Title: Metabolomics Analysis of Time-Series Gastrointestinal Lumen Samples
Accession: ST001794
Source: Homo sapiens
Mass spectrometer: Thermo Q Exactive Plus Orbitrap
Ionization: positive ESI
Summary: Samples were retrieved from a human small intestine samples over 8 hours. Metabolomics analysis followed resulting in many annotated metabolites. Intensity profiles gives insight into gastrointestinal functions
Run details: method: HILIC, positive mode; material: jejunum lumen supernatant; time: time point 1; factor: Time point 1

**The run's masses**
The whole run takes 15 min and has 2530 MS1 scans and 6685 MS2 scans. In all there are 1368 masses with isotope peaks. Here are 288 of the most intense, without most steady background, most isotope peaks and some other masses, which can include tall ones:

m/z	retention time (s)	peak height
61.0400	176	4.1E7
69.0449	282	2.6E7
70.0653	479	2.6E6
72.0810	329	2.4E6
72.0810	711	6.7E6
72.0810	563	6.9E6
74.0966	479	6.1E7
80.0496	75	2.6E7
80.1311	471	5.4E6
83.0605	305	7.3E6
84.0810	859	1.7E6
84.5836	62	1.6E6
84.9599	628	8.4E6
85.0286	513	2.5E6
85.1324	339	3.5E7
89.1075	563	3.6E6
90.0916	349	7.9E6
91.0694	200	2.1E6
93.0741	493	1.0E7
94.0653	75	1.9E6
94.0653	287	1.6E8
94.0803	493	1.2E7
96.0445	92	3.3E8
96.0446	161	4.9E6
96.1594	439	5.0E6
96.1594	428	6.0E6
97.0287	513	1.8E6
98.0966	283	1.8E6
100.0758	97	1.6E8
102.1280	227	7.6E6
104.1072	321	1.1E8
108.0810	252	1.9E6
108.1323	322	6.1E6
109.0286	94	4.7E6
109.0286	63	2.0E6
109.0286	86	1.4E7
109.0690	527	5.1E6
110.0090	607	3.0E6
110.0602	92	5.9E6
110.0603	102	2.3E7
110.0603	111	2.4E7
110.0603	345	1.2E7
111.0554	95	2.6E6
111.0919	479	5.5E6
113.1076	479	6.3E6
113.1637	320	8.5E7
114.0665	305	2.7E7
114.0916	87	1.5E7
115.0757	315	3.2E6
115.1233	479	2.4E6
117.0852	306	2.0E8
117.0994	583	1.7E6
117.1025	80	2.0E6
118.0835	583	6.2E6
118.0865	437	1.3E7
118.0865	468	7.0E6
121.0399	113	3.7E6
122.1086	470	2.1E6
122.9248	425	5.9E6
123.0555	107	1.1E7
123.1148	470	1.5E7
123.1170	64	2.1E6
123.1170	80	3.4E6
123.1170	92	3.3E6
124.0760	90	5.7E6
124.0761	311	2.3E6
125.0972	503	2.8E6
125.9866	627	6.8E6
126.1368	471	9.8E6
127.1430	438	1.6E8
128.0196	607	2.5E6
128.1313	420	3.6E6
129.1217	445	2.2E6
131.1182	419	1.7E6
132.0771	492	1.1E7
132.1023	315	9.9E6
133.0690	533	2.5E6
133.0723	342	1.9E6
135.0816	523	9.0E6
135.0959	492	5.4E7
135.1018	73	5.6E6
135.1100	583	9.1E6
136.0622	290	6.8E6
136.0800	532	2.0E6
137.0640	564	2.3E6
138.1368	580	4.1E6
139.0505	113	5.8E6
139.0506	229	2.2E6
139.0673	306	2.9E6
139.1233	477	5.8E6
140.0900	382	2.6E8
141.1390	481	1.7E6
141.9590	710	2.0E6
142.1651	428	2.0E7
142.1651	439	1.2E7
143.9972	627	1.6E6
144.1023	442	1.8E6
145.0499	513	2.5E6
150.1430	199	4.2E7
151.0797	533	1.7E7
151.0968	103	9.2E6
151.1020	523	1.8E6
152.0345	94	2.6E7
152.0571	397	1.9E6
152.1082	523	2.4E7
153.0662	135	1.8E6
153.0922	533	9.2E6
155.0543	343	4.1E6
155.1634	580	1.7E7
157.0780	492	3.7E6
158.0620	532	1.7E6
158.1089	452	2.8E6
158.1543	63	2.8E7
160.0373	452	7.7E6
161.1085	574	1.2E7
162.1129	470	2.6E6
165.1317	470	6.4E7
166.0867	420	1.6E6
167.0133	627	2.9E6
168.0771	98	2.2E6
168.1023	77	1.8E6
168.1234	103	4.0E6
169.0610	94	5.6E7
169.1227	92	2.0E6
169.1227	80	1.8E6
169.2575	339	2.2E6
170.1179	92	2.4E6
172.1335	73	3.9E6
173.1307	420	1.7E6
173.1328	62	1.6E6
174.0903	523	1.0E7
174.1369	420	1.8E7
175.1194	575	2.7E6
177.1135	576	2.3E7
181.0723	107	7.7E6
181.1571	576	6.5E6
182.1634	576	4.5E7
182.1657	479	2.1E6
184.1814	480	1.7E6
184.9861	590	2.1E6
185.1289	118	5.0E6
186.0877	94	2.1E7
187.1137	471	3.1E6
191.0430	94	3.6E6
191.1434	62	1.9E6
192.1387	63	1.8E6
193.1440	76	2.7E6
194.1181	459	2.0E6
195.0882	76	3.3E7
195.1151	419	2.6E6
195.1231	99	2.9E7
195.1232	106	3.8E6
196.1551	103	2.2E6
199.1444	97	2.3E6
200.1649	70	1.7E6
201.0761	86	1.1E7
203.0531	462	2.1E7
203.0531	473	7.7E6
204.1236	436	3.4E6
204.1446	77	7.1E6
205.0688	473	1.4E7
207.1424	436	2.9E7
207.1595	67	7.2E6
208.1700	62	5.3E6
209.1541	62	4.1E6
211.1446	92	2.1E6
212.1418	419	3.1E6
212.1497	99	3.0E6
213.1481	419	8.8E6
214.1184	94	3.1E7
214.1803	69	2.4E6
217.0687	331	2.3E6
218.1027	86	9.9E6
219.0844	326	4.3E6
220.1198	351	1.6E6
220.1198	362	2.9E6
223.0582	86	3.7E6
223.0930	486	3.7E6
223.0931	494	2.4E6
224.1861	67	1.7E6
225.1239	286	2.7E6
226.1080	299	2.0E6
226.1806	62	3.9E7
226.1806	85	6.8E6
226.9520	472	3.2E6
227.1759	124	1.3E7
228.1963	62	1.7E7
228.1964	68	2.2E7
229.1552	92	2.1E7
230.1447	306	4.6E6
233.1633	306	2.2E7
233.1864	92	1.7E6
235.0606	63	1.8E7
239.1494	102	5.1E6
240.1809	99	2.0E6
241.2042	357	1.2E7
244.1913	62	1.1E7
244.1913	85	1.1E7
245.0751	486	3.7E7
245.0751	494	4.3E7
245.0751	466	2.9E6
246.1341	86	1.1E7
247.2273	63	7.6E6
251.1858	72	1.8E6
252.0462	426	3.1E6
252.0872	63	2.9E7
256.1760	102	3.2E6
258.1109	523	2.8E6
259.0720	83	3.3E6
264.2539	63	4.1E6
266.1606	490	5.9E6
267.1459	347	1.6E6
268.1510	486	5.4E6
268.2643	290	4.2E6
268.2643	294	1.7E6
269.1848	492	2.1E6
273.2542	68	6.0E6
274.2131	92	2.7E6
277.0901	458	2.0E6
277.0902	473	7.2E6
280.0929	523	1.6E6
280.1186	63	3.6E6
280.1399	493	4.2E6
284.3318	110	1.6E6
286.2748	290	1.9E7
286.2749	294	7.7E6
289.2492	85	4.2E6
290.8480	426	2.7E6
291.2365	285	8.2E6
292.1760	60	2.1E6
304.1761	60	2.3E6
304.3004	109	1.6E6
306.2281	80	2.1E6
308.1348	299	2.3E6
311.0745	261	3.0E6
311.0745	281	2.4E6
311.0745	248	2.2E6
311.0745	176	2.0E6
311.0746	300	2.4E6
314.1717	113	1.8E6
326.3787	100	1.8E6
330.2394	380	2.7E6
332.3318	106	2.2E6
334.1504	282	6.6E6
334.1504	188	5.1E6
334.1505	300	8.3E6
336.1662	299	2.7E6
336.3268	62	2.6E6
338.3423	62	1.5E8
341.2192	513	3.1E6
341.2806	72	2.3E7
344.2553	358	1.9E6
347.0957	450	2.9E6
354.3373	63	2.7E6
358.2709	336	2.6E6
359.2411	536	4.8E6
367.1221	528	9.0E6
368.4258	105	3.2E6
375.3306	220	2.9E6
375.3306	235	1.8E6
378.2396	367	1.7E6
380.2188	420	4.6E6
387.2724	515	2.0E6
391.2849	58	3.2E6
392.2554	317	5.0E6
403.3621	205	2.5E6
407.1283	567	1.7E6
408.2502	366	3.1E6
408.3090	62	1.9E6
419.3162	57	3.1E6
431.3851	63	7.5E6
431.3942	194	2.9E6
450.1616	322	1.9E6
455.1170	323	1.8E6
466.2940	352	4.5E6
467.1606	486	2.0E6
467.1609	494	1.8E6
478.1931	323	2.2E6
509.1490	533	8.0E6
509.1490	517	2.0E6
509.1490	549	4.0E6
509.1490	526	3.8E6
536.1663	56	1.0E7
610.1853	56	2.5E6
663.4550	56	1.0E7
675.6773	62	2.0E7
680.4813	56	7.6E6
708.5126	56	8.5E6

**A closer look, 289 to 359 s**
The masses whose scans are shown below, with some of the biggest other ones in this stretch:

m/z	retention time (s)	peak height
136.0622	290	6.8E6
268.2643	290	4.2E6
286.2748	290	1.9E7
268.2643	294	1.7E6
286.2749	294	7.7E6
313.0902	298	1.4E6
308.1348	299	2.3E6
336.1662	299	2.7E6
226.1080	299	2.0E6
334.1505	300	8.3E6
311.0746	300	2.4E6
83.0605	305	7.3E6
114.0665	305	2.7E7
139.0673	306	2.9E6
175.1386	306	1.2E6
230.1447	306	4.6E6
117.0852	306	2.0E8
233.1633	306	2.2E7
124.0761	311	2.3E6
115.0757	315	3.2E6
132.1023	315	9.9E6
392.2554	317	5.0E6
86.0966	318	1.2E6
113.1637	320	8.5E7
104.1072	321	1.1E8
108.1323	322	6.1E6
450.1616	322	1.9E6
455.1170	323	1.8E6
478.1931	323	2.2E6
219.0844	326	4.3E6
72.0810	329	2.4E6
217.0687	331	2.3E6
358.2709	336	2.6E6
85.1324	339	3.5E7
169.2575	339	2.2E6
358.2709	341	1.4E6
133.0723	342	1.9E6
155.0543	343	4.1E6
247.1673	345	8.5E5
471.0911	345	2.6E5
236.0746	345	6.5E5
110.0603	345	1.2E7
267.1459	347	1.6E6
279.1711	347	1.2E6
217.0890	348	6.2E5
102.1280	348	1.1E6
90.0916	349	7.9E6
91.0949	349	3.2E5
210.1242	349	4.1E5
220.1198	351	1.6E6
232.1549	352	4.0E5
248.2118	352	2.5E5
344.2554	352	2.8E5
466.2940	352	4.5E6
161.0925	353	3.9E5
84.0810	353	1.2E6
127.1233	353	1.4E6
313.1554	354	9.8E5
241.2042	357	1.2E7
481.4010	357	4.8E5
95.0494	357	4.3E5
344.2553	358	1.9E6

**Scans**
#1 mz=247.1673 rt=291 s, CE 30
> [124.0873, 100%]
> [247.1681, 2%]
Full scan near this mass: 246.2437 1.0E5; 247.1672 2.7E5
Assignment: Ion formula probably C12H19N6+. Estimated probability 0.77.
Annotated peaks: 247.1681: C12H19N6+ precursor; 124.0873: C6H10N3+

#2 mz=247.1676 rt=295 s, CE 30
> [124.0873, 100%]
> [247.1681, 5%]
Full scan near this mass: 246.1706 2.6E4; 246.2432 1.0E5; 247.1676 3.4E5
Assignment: Composition C12H19N6+; not identified further. A better scan would help confirm this. Estimated probability 0.98.
Annotated peaks: 247.1681: C12H19N6+ precursor; 124.0873: C6H10N3+

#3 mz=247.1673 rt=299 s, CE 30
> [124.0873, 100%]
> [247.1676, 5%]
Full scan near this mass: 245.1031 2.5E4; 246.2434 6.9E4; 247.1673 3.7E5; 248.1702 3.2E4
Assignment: Ion formula probably C12H19N6+. Estimated probability 0.74.
Annotated peaks: 247.1676: C12H19N6+ precursor; 124.0873: C6H10N3+

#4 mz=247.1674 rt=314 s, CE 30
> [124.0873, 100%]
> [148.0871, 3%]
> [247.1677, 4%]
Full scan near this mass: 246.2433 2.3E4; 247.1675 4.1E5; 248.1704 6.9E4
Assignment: Composition C12H19N6+; not identified further. A better scan would help confirm this. Estimated probability 0.98.
Annotated peaks: 247.1677: C12H19N6+ precursor; 124.0873: C6H10N3+

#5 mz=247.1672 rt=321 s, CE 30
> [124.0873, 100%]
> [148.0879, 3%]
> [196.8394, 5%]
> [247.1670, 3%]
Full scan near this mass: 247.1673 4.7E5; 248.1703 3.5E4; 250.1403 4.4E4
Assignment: Ion formula probably C12H19N6+. Estimated probability 0.74.
Annotated peaks: 247.1670: C12H19N6+ precursor; 124.0873: C6H10N3+

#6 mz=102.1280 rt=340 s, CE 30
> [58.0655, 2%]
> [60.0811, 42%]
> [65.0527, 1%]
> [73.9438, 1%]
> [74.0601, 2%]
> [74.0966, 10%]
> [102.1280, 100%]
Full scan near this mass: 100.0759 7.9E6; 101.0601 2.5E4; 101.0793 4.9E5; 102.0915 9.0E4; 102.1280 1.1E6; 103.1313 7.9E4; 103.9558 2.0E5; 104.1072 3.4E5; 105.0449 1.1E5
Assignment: Composition C6H16N+; not identified further. Estimated probability 1.00.
Annotated peaks: 102.1280: C6H16N+ precursor; 74.0966: C4H12N+ (loss of C2H4); 60.0811: C3H10N+ (loss of C3H6); 58.0655: C3H8N+ (loss of C3H8)

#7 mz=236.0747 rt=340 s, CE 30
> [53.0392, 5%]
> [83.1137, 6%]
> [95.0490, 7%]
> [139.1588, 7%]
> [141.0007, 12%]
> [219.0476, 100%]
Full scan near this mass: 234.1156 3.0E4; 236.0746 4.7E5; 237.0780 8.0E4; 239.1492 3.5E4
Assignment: Best structure, with high confidence: Diphenylsulfone, O=S(=O)(c1ccccc1)c1ccccc1 (C12H10O2S, [M+NH4]+). Estimated probability 0.95. Class: Benzene and substituted derivatives.
Structure candidates for C12H10O2S [M+NH4]+, most likely first: Diphenylsulfone, O=S(=O)(c1ccccc1)c1ccccc1: 95%; not listed: 5%
Annotated peaks: 219.0476: C12H11O2S+ (loss of NH3); 141.0007: C6H5O2S+ (*S(=O)(=O)c1ccccc1); 95.0490: C6H7O+; 53.0392: C4H5+

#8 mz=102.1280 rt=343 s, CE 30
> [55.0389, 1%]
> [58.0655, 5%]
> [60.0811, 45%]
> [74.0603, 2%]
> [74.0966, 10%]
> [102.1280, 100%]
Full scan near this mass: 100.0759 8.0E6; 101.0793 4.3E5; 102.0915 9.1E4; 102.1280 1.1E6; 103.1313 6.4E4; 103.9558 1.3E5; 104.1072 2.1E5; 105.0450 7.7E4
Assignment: Composition C6H16N+; not identified further. Estimated probability 1.00. Class: Organonitrogen compounds.
Annotated peaks: 102.1280: C6H16N+ precursor; 74.0966: C4H12N+ (loss of C2H4); 60.0811: C3H10N+ (loss of C3H6); 58.0655: C3H8N+ (loss of C3H8)

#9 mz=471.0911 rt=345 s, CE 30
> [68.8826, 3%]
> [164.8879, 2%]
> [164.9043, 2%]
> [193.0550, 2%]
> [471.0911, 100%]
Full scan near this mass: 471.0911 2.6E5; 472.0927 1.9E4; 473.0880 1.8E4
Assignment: Composition C18H24KO12+; not identified further. This ion alone may not settle the call.

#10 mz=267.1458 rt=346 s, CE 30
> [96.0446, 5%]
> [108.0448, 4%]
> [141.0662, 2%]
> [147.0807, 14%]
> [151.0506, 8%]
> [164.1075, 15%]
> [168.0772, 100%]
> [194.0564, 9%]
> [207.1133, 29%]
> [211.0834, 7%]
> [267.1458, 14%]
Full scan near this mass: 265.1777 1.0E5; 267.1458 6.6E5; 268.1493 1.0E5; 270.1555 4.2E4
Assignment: C12H19N4O3+; most likely C12H18N4O3 as [M+H]+. No structure assigned. Estimated probability 0.71.
Annotated peaks: 267.1458: C12H19N4O3+ precursor; 211.0834: C8H11N4O3+ (loss of C4H8); 207.1133: C11H15N2O2+ (loss of CH4N2O); 194.0564: C8H8N3O3+ (loss of C4H11N); 168.0772: C7H10N3O2+ (loss of C5H9NO); 164.1075: C10H14NO+; 151.0506: C7H7N2O2+; 147.0807: C10H11O+; 96.0446: C5H6NO+

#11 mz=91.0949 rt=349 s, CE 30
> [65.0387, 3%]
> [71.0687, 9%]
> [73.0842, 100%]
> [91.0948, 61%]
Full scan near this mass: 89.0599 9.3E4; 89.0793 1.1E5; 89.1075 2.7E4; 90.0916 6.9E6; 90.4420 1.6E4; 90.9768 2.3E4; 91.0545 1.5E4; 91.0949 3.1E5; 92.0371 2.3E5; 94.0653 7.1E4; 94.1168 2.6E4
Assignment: Ion formula probably C4H12NO+. The selected precursor is its M+1 isotope peak.

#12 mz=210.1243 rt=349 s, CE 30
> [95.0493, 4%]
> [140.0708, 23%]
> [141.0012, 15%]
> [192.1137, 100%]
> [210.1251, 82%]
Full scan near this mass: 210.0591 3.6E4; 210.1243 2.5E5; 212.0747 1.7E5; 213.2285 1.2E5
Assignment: Composition C10H16N3O2+; not identified further. Estimated probability 0.94.
Annotated peaks: 210.1251: C10H16N3O2+ precursor; 192.1137: C10H14N3O+ (loss of H2O); 140.0708: C7H10NO2+ (loss of C3H6N2)

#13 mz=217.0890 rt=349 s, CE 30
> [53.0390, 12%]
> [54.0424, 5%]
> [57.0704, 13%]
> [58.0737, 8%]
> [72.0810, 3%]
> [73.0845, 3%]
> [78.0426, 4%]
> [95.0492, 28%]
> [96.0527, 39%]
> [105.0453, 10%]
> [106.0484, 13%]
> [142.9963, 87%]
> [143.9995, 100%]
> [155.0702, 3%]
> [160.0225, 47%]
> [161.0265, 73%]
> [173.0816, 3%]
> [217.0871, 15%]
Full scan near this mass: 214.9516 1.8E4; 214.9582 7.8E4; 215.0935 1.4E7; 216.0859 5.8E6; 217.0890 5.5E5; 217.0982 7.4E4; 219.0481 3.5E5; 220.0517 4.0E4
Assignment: Probably not a sample metabolite as such: magnesium adduct ion, MgC4H16N3O4Na+. Estimated probability 0.55.

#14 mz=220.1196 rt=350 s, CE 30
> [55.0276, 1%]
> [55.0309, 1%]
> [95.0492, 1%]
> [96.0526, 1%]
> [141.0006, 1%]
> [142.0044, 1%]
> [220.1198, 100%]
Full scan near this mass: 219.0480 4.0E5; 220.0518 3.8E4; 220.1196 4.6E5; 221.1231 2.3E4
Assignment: Composition C10H14N5O+; not identified further. A better scan would help confirm this.

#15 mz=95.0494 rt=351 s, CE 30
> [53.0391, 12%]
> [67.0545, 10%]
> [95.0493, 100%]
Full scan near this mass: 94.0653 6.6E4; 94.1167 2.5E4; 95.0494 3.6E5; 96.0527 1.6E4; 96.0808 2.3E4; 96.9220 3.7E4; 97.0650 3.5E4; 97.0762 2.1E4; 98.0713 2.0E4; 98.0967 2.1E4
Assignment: C6H7O+; most likely C6H6O as [M+H]+. No structure assigned. Estimated probability 0.86.
Structure candidates for C6H6O [M+H]+, most likely first: Phenol, Oc1ccccc1: 41%; bicyclo[2.2.0]hex-5-en-2-one, O=C1CC2C=CC12: 4%; not listed: 55%
Annotated peaks: 95.0493: C6H7O+ precursor; 67.0545: C5H7+ (loss of CO); 53.0391: C4H5+ (loss of C2H2O)

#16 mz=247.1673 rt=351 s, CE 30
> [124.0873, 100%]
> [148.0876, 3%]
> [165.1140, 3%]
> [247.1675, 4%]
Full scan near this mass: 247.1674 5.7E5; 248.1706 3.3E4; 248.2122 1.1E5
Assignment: Ion formula probably C12H19N6+. Estimated probability 0.70.
Annotated peaks: 247.1675: C12H19N6+ precursor; 124.0873: C6H10N3+

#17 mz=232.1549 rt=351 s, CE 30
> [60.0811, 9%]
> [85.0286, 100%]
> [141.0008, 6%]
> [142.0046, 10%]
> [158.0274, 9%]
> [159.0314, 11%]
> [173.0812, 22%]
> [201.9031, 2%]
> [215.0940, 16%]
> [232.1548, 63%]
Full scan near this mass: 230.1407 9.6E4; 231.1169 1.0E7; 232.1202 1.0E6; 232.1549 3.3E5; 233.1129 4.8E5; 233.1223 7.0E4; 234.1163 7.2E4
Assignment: Composition C11H22NO4+; not identified further. Estimated probability 1.00.
Annotated peaks: 232.1548: C11H22NO4+ precursor; 173.0812: C8H13O4+ (loss of C3H9N); 85.0286: C4H5O2+; 60.0811: C3H10N+

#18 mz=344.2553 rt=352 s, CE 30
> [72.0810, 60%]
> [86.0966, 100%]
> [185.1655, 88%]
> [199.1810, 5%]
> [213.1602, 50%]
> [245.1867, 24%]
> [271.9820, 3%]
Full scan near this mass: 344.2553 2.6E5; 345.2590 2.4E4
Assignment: C17H34N3O4+; most likely C17H33N3O4 as [M+H]+. No structure assigned. Estimated probability 0.99. Class: Polypeptides.
Structure candidates for C17H33N3O4 [M+H]+, most likely first: Val-Ile-Ile, CCC(C)C(NC(=O)C(NC(=O)C(N)C(C)C)C(C)CC)C(=O)O: 6%; Val-Ile-Leu, CCC(C)C(NC(=O)C(N)C(C)C)C(=O)NC(CC(C)C)C(=O)O: 4%; Val-Leu-Ile, CCC(C)C(NC(=O)C(CC(C)C)NC(=O)C(N)C(C)C)C(=O)O: 3%; not listed: 87%
Annotated peaks: 245.1867: C12H25N2O3+ (loss of C5H9NO); 213.1602: C11H21N2O2+; 199.1810: C11H23N2O+; 185.1655: C10H21N2O+; 86.0966: C5H12N+; 72.0810: C4H10N+

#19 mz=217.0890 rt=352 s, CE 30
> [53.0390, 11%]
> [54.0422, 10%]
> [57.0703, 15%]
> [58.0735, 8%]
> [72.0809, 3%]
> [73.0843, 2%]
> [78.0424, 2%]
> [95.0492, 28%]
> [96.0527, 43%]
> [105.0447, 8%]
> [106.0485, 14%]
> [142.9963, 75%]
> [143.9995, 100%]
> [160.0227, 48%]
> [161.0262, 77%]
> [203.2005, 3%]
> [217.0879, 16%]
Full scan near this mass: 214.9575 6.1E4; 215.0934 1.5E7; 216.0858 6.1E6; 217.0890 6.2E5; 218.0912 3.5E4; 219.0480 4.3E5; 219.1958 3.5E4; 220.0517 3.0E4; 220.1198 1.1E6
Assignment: Probably not a sample metabolite as such: magnesium adduct ion, MgC4H16N3O4Na+. Estimated probability 0.55.

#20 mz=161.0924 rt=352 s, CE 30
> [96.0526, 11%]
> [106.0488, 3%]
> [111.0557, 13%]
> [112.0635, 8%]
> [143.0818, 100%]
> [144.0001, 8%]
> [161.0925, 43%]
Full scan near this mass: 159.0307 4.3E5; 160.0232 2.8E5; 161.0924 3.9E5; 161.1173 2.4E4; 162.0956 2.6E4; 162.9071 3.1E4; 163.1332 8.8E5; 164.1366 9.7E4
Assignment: [M+H]+ of C6H12N2O3; best candidate, uncertain: Daminozide, CN(C)NC(=O)CCC(=O)O. Estimated probability 0.65.
Structure candidates for C6H12N2O3 [M+H]+, most likely first: Daminozide, CN(C)NC(=O)CCC(=O)O: 65%; not listed: 35%
Annotated peaks: 161.0925: C6H13N2O3+ precursor; 143.0818: C6H11N2O2+ (loss of H2O); 111.0557: C5H7N2O+

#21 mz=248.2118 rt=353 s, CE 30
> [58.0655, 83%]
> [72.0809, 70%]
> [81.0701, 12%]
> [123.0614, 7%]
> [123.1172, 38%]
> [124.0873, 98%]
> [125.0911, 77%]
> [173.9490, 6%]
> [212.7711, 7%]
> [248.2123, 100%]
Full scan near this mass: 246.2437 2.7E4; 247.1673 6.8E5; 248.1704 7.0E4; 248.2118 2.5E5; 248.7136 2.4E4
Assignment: Small ions: 124.0873 C6H10N3+, 123.1172 C9H15+, 81.0701 C6H9+, 72.0809 C4H10N+, 58.0655 C3H8N+.

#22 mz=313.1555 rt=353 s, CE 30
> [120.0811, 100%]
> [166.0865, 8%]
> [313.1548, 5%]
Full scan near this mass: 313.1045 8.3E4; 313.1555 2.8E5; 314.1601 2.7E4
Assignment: Phe-Phe, NC(Cc1ccccc1)C(=O)NC(Cc1ccccc1)C(=O)O or a close isomer (C18H20N2O3, [M+H]+). Estimated probability 0.95. Class: Carboxylic acids and derivatives.
Annotated peaks: 313.1548: C18H21N2O3+ precursor; 166.0865: C9H12NO2+; 120.0811: C8H10N+

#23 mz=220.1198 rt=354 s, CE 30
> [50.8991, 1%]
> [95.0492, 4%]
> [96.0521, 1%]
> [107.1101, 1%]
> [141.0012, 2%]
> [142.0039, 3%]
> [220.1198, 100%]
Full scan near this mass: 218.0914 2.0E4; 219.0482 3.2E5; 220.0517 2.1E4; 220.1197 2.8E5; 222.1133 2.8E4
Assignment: Composition C10H14N5O+; not identified further. A better scan would help confirm this.

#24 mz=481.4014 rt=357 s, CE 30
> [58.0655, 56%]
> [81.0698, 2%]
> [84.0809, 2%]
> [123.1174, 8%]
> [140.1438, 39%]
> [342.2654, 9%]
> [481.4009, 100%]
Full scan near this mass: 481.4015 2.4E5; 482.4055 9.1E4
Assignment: Bis(2,2,6,6-tetramethyl-4-piperidyl)sebacate, C28H52N2O4, [M+H]+, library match (level 2). SMILES CC1(C)CC(OC(=O)CCCCCCCCC(=O)OC2CC(C)(C)NC(C)(C)C2)CC(C)(C)N1. (Lipids and lipid-like molecules / Fatty Acyls).
Annotated peaks: 481.4009: C28H53N2O4+ precursor; 342.2654: C19H36NO4+ (*OC(=O)CCCCCCCCC(=O)OC1CC(C)(C)NC(C)(C)C1); 140.1438: C9H18N+ (*C1CC(C)(C)NC(C)(C)C1); 123.1174: C9H15+; 84.0809: C5H10N+ tetrahydropyridinium (piperidine type); 81.0698: C6H9+; 58.0655: C3H8N+

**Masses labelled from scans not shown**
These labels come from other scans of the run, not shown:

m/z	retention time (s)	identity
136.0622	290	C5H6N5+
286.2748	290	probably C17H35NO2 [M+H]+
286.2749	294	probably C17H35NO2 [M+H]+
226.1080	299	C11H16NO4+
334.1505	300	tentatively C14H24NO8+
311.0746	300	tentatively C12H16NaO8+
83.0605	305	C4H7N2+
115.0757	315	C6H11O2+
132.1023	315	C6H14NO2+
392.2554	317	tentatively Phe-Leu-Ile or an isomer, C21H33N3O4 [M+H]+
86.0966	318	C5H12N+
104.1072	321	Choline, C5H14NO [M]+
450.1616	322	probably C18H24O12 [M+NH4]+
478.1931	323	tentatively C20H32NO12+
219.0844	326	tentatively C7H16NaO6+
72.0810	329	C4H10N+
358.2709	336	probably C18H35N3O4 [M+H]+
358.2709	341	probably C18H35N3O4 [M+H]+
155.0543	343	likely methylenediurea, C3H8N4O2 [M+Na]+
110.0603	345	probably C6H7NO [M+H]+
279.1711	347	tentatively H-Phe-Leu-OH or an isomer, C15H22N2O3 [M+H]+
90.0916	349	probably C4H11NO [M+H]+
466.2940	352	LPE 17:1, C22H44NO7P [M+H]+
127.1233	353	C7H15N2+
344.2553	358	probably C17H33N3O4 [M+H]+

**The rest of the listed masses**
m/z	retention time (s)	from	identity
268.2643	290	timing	probably [M+H-H2O]+ of the molecule that gives 286.2748 (C17H35NO2)
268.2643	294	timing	probably [M+H-H2O]+ of the molecule that gives 286.2749 (C17H35NO2)
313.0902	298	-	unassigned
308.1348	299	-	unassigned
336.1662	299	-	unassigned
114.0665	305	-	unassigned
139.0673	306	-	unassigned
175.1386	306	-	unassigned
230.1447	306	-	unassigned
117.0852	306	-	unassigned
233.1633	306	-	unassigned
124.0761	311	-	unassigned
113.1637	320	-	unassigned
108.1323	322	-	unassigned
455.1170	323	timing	probably [M+Na]+ of the molecule that gives 450.1616 (C18H24O12)
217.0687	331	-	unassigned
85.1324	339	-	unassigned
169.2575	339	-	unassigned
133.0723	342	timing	probably [M+H]+ of the molecule that gives 155.0543 (likely methylenediurea)
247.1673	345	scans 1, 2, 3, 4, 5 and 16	tentatively C12H19N6+
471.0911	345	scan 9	probably C18H24KO12+
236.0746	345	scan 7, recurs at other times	Diphenylsulfone, C12H10O2S [M+NH4]+, usually a lab contaminant (perhaps background, or a peak's tail)
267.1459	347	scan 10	probably C12H18N4O3 [M+H]+
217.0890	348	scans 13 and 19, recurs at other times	probably a magnesium adduct ion (perhaps background, or a peak's tail)
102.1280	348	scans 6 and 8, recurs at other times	C6H16N+ (perhaps background, or a peak's tail)
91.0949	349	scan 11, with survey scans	probably an isotope peak of 90.0916
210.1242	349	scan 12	C10H16N3O2+
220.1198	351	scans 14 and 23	probably C10H14N5O+
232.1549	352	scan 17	C11H22NO4+
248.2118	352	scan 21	unassigned
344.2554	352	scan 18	probably C17H33N3O4 [M+H]+
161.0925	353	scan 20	tentatively Daminozide, C6H12N2O3 [M+H]+
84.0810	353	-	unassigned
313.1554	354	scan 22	Phe-Phe or an isomer, C18H20N2O3 [M+H]+
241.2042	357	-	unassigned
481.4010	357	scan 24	putatively Bis(2,2,6,6-tetramethyl-4-piperidyl)sebacate, C28H52N2O4 [M+H]+, usually a lab contaminant
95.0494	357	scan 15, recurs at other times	probably C6H6O [M+H]+ (perhaps background, or a peak's tail)

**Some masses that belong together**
- At 290 s, 2 masses probably come from one molecule, C17H35NO2: 286.2748 [M+H]+ and 268.2643 [M+H-H2O]+.
- At 294 s, 2 masses probably come from one molecule, C17H35NO2: 286.2749 [M+H]+ and 268.2643 [M+H-H2O]+.
- At 322 s, 2 masses probably come from one molecule, C18H24O12: 450.1616 [M+NH4]+ and 455.1170 [M+Na]+.
- At 343 s, 2 masses probably come from one molecule, likely methylenediurea (C3H8N4O2): 155.0543 [M+Na]+ and 133.0723 [M+H]+.